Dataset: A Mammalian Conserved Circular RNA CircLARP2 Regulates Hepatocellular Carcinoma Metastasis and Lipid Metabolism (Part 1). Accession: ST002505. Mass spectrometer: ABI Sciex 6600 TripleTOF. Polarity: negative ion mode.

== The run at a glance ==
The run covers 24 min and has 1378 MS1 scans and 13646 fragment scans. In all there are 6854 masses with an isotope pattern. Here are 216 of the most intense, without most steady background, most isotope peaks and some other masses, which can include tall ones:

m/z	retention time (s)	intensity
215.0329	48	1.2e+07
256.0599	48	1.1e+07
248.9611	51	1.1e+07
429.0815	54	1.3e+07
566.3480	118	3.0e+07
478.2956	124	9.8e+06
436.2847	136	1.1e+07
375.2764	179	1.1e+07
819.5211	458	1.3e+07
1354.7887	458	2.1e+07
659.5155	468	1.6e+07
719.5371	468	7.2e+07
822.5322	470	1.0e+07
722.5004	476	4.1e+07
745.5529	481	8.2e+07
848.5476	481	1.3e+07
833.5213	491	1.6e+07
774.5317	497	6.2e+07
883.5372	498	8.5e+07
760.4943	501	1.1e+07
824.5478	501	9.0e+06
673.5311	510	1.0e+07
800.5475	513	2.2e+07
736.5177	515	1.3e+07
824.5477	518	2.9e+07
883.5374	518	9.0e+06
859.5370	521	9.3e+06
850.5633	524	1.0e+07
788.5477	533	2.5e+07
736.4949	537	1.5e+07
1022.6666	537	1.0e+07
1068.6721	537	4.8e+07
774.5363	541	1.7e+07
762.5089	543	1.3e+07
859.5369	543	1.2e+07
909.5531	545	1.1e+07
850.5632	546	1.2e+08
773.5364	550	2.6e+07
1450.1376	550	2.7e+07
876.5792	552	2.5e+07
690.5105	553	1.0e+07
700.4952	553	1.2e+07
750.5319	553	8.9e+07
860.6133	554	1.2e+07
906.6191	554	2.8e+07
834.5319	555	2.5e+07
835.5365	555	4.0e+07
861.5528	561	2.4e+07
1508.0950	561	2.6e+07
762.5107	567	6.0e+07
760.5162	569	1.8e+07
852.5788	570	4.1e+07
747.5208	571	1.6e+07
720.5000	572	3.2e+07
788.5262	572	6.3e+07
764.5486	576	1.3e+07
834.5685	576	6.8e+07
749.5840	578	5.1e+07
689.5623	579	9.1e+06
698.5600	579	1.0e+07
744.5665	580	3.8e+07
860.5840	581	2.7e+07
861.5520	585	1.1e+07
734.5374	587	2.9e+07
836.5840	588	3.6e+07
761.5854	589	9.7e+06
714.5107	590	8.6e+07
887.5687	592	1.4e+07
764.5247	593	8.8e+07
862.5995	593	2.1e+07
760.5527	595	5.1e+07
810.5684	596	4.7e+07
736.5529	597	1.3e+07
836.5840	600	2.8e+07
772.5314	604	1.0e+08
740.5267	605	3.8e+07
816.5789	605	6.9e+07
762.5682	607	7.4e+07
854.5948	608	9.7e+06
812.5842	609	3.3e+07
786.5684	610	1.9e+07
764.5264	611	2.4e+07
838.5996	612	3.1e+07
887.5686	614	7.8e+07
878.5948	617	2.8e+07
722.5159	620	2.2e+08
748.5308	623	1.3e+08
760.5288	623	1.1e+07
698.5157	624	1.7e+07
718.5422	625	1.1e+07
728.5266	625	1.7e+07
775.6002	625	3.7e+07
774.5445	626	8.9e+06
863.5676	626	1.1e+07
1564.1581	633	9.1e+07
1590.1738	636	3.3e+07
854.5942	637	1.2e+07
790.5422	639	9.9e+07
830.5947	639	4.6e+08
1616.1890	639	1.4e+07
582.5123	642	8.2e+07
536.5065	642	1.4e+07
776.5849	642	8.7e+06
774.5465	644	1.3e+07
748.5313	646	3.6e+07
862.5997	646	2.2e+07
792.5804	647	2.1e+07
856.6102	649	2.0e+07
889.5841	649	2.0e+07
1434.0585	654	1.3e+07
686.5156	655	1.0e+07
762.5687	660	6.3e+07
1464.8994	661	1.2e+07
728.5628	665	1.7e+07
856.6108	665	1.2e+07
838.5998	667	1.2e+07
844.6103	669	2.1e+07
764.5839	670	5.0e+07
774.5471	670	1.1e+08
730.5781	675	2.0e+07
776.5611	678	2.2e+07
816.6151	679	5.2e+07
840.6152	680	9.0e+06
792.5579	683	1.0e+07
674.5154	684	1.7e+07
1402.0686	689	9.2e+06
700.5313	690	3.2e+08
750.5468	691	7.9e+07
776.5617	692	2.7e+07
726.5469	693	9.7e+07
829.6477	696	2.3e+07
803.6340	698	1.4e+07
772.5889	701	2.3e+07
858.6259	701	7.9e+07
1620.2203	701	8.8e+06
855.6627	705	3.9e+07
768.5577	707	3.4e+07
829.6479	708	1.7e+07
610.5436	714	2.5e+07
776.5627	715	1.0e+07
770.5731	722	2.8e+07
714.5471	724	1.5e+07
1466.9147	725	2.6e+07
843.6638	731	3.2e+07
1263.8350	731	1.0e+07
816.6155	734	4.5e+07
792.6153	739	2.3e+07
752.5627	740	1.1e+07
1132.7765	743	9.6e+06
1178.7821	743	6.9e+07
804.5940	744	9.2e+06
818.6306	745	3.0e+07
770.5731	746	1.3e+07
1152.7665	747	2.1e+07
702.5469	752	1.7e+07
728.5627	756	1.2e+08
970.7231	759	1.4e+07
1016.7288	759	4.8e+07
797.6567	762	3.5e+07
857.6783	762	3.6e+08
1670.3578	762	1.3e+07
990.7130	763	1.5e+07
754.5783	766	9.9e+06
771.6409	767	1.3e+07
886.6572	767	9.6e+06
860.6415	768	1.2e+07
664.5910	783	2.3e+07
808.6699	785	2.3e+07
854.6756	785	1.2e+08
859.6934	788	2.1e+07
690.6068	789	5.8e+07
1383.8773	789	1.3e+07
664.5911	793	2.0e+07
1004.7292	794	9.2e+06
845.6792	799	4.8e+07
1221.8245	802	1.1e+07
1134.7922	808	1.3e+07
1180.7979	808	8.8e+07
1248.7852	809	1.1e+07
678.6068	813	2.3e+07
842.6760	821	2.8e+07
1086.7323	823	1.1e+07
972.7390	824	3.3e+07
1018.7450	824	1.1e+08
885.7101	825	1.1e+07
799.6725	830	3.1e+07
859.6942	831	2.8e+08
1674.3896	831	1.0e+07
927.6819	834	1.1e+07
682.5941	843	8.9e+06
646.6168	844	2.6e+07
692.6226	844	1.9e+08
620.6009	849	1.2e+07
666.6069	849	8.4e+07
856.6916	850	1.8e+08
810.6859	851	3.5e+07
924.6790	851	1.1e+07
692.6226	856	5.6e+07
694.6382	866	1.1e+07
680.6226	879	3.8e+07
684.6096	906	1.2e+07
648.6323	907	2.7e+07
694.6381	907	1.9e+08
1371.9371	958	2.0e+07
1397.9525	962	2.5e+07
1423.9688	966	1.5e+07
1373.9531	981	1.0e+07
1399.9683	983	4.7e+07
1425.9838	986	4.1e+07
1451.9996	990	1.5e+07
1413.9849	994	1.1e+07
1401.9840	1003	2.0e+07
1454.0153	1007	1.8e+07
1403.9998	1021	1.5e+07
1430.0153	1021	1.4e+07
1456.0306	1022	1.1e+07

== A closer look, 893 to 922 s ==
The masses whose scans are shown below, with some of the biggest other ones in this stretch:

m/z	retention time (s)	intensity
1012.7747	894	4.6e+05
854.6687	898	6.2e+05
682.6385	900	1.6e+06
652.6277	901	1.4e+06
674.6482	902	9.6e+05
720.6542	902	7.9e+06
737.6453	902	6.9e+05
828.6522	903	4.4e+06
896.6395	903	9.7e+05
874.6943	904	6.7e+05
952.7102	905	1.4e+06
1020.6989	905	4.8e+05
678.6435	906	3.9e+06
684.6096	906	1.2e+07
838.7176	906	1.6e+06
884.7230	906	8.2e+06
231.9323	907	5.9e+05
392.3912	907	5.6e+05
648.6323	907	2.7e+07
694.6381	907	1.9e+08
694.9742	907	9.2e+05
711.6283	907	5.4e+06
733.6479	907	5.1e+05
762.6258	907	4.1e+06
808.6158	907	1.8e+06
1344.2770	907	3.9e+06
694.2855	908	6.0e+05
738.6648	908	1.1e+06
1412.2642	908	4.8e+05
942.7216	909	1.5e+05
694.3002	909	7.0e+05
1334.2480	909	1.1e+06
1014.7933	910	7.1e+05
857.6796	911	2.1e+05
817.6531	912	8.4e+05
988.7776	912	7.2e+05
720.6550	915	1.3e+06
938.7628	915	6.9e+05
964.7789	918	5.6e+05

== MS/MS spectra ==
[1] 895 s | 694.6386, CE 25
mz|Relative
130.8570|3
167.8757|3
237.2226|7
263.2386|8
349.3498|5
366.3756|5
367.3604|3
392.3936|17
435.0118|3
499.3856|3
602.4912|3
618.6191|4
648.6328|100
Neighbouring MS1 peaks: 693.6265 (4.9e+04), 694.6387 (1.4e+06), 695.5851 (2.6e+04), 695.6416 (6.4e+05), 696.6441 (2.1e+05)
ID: Composition C43H84NO5-; not identified further. (p = 1.00). Class: Sphingolipids.
Fragment ions:
237.2226 C16H29O-
263.2386 C18H31O-
366.3756 C24H48NO-
648.6328 C42H82NO3- (CH2O2 lost)

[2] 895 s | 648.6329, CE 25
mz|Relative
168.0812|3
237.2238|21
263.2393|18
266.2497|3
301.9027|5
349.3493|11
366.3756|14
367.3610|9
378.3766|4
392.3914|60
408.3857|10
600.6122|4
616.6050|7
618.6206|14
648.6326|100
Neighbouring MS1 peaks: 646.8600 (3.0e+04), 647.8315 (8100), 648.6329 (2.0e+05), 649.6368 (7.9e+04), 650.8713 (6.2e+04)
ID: Elutes with scan 1, and the two masses fit one molecule, C42H83NO3, as [M+HCOO]- there and [M-H]- here. C42H83NO3, [M-H]-: Cer 42:1;O2 or an isomer (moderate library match).
Fragment ions:
237.2238 C16H29O-
263.2393 C18H31O-
266.2497 C17H32NO-
349.3493 C24H45O-
366.3756 C24H48NO-
392.3914 C26H50NO-
408.3857 C26H50NO2-
648.6326 C42H82NO3- (precursor)

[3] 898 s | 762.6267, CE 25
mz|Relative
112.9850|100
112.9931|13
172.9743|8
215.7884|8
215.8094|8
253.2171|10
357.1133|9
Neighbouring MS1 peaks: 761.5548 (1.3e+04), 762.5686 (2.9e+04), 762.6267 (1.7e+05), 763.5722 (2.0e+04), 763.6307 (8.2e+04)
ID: Elutes with scan 2, and together they fit one molecule, C42H83NO3, as [M-H]- there and [M+CF3COO]- here. Probably Cer 42:1;O2, C42H83NO3, as [M+CF3COO]-. This ion alone may not settle the call. (p = 0.72).
Fragment ions:
112.9850 C2F3O2-

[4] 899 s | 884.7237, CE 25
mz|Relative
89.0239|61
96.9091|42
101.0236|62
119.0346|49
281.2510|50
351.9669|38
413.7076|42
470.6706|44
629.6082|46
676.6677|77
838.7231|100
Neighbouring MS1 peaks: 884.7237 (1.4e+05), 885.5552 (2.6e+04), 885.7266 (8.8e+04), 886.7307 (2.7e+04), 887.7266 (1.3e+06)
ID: Ion formula probably C51H98NO10-.

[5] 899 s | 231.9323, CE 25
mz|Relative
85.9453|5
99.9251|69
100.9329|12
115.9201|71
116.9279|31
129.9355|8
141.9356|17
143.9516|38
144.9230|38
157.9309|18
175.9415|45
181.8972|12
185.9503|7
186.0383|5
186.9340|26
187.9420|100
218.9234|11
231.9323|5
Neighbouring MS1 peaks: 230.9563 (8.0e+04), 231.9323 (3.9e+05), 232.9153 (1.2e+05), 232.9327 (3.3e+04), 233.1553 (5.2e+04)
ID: Likely inorganic or metal-containing ion. (p = 0.80)

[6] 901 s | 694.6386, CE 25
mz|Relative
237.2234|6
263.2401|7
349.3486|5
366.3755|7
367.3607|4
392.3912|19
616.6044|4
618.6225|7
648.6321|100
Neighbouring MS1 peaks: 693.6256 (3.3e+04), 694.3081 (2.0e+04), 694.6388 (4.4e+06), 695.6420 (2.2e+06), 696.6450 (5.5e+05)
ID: Appears at about the same time as scan 3, and together they fit one molecule, C42H83NO3, as [M+CF3COO]- there and [M+HCOO]- here. That would make the ion C43H84NO5-.
Fragment ions:
237.2234 C16H29O-
349.3486 C24H45O-
366.3755 C24H48NO-
392.3912 C26H50NO-
618.6225 C41H80NO2- (C2H4O3 lost)
648.6321 C42H82NO3- (CH2O2 lost)

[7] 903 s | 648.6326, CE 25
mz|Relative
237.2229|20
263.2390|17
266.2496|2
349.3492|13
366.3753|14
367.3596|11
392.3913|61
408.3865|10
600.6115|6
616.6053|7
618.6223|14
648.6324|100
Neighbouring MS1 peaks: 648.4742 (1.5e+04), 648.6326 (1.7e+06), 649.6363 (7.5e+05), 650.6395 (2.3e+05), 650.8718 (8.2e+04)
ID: Appears at about the same time as scan 3, and the two masses fit one molecule, C42H83NO3, as [M+CF3COO]- there and [M-H]- here. [M-H]- of C42H83NO3. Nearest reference: Cer 42:1;O2; the fit is partial.
Fragment ions:
237.2229 C16H29O-
263.2390 C18H31O-
266.2496 C17H32NO-
349.3492 C24H45O-
366.3753 C24H48NO-
367.3596 C24H47O2-
392.3913 C26H50NO-
408.3865 C26H50NO2-
648.6324 C42H82NO3- (precursor)

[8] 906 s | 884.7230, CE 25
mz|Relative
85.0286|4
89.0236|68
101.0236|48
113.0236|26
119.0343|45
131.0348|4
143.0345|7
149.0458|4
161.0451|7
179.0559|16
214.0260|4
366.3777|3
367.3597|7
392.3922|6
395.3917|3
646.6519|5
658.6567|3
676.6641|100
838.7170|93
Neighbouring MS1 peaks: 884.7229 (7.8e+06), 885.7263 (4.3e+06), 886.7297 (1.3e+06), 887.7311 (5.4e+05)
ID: Composition C51H98NO10-; not identified further. (p = 0.97).
Fragment ions:
143.0345 C6H7O4-
161.0451 C6H9O5-
179.0559 C6H11O6-
367.3597 C24H47O2-
392.3922 C26H50NO-
646.6519 C43H84NO2-
676.6641 C44H86NO3-
838.7170 C50H96NO8- (CH2O2 lost)

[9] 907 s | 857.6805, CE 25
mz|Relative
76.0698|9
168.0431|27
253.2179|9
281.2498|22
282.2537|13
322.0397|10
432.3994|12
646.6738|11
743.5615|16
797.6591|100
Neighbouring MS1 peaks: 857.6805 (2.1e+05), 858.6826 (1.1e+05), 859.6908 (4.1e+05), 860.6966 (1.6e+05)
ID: Fragments are those of a sphingomyelin. Mass fits SM 42:2;O2, C47H93N2O6P, as [M+HCOO]-.
Fragment ions:
168.0431 C4H11NO4P-
253.2179 C16H29O2-
281.2498 C18H33O2-
743.5615 C42H80O8P- (C6H14N2 lost)
797.6591 C46H90N2O6P- (C2H4O2 lost)

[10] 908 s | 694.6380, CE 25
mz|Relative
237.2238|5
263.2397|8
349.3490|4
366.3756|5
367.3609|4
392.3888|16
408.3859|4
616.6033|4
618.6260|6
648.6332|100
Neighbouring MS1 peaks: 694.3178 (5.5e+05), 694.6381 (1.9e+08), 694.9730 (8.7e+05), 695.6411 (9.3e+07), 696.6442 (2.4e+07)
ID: Appears at about the same time as scan 3, and the two masses fit one molecule, C42H83NO3, as [M+CF3COO]- there and [M+HCOO]- here. That would make the ion C43H84NO5-.
Fragment ions:
237.2238 C16H29O-
263.2397 C18H31O-
349.3490 C24H45O-
366.3756 C24H48NO-
648.6332 C42H82NO3- (CH2O2 lost)

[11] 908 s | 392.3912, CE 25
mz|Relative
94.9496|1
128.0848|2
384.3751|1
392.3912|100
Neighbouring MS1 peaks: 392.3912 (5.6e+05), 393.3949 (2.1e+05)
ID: This mass peaks at the same time as that of scan 2, whose fragments include this mass, so it may be a piece formed before the scan. Going by this scan only: Composition C26H50NO-; not identified further. Possibly formed in the source.

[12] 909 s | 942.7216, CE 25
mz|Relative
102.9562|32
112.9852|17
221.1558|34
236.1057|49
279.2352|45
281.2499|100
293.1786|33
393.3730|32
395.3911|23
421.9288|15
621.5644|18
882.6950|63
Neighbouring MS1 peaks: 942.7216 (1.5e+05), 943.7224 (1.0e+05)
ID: PC 44:2, C52H100NO8P, [M+HCOO]-; phosphatidylcholine by its class-specific fragments.
Fragment ions:
221.1558 C14H21O2-
236.1057 C9H19NO4P-
281.2499 C18H33O2-
293.1786 C20H23NO-•
395.3911 C26H51O2-

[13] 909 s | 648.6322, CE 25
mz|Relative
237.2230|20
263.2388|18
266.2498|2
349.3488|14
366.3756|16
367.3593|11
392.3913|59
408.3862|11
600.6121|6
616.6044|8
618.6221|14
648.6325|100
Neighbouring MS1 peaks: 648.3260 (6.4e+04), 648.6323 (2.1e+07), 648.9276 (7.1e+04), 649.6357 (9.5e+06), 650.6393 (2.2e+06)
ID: Elutes with scan 3, and together they fit one molecule, C42H83NO3, as [M+CF3COO]- there and [M-H]- here. Level 3: C42H83NO3 | [M-H]- | Cer 42:1;O2 or isomer.
Fragment ions:
237.2230 C16H29O-
263.2388 C18H31O-
266.2498 C17H32NO-
349.3488 C24H45O-
366.3756 C24H48NO-
367.3593 C24H47O2-
392.3913 C26H50NO-
408.3862 C26H50NO2-
648.6325 C42H82NO3- (precursor)

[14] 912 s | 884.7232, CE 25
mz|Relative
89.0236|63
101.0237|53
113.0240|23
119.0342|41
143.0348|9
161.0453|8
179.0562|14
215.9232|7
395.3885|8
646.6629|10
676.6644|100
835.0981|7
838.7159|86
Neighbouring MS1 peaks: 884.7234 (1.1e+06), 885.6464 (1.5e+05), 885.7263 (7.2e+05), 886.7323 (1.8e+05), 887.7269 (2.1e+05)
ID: Composition C51H98NO10-; not identified further. (p = 0.97).
Fragment ions:
113.0240 C5H5O3-
143.0348 C6H7O4-
161.0453 C6H9O5-
179.0562 C6H11O6-
676.6644 C44H86NO3-
838.7159 C50H96NO8- (CH2O2 lost)

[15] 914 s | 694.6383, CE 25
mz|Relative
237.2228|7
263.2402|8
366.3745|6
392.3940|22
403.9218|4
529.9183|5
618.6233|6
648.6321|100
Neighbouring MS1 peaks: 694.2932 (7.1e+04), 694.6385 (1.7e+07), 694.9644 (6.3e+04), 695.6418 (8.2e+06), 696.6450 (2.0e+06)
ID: This mass peaks at the same time as that of scan 3, and the two masses fit one molecule, C42H83NO3, as [M+CF3COO]- there and [M+HCOO]- here. The ion is then C43H84NO5-.
Fragment ions:
237.2228 C16H29O-
366.3745 C24H48NO-
648.6321 C42H82NO3- (CH2O2 lost)

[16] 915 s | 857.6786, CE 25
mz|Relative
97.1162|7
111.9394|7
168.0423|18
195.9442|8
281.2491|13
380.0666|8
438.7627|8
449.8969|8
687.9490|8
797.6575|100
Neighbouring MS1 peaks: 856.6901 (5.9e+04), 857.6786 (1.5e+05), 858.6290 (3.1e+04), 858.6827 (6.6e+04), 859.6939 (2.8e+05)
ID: Lipid: SM 42:2;O2 (C47H93N2O6P, [M+HCOO]-).
Fragment ions:
281.2491 C18H33O2-
797.6575 C46H90N2O6P- (C2H4O2 lost)

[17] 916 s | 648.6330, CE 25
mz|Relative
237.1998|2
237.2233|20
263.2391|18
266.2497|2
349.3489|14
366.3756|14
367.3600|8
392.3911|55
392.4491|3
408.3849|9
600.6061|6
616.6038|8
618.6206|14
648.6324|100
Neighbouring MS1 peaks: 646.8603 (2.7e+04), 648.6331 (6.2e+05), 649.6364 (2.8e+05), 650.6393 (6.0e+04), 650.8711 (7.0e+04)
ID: This mass peaks at the same time as that of scan 3, and the two masses fit one molecule, C42H83NO3, as [M+CF3COO]- there and [M-H]- here. Level 3: C42H83NO3 | [M-H]- | Cer 42:1;O2 or isomer.
Fragment ions:
237.2233 C16H29O-
263.2391 C18H31O-
266.2497 C17H32NO-
349.3489 C24H45O-
366.3756 C24H48NO-
367.3600 C24H47O2-
392.3911 C26H50NO-
408.3849 C26H50NO2-
648.6324 C42H82NO3- (precursor)

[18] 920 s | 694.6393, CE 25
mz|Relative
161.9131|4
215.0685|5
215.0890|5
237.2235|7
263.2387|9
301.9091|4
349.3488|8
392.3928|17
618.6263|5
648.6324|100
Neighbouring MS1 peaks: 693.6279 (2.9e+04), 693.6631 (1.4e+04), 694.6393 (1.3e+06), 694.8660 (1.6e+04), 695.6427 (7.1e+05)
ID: This mass peaks at the same time as that of scan 3, and together they fit one molecule, C42H83NO3, as [M+CF3COO]- there and [M+HCOO]- here. So this ion is probably C43H84NO5-.
Fragment ions:
237.2235 C16H29O-
263.2387 C18H31O-
349.3488 C24H45O-
648.6324 C42H82NO3- (CH2O2 lost)

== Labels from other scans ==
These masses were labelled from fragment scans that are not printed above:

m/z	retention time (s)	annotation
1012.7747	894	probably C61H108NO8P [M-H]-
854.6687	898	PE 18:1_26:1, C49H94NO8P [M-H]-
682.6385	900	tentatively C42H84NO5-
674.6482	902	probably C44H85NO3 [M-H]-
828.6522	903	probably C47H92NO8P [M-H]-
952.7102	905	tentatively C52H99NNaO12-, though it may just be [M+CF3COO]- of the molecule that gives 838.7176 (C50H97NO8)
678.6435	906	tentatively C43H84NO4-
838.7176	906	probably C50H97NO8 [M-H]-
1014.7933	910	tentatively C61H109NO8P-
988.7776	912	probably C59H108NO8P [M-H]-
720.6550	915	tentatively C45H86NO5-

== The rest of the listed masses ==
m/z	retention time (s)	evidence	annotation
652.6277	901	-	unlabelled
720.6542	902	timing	probably [M+HCOO]- of the molecule that gives 674.6482 (C44H85NO3)
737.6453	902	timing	probably [M+NO3]- of the molecule that gives 674.6482 (C44H85NO3)
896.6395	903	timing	probably [M-H+HCOONa]- of the molecule that gives 828.6522 (C47H92NO8P)
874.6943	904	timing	probably [M+Cl]- of the molecule that gives 838.7176 (C50H97NO8)
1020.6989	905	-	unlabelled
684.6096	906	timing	probably [M+Cl]- of the molecule that gives 762.6258 (likely Cer 42:1;O2)
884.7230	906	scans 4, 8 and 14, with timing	probably [M+HCOO]- of the molecule that gives 838.7176 (C50H97NO8)
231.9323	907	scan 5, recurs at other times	probably an inorganic or metal-containing ion (perhaps background, or a peak's tail)
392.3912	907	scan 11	probably C26H50NO-
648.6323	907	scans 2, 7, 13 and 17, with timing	probably [M-H]- of the molecule that gives 762.6258 (likely Cer 42:1;O2)
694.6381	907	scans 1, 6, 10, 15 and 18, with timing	probably [M+HCOO]- of the molecule that gives 762.6258 (likely Cer 42:1;O2)
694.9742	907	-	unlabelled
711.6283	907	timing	probably [M+NO3]- of the molecule that gives 762.6258 (likely Cer 42:1;O2)
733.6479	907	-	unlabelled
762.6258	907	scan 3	likely Cer 42:1;O2, C42H83NO3 [M+CF3COO]-
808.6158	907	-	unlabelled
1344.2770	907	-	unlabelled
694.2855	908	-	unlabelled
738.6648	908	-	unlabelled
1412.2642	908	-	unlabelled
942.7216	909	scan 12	PC 44:2, C52H100NO8P [M+HCOO]-
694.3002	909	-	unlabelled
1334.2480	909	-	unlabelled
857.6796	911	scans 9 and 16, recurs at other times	SM 42:2;O2, C47H93N2O6P [M+HCOO]- (perhaps background, or a peak's tail)
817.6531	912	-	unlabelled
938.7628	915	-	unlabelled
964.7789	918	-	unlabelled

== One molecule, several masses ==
- At 902 s, 3 masses probably come from one molecule, C44H85NO3: 674.6482 [M-H]-, 720.6542 [M+HCOO]- and 737.6453 [M+NO3]-.
- At 903 s, 2 masses probably come from one molecule, C47H92NO8P: 828.6522 [M-H]- and 896.6395 [M-H+HCOONa]-.
- At 906 s, 3 masses probably come from one molecule, C50H97NO8: 838.7176 [M-H]-, 884.7230 [M+HCOO]- and 874.6943 [M+Cl]-.
- At 907 s, 5 masses probably come from one molecule, likely Cer 42:1;O2 (C42H83NO3): 762.6258 [M+CF3COO]-, 648.6323 [M-H]-, 694.6381 [M+HCOO]-, 684.6096 [M+Cl]- and 711.6283 [M+NO3]-.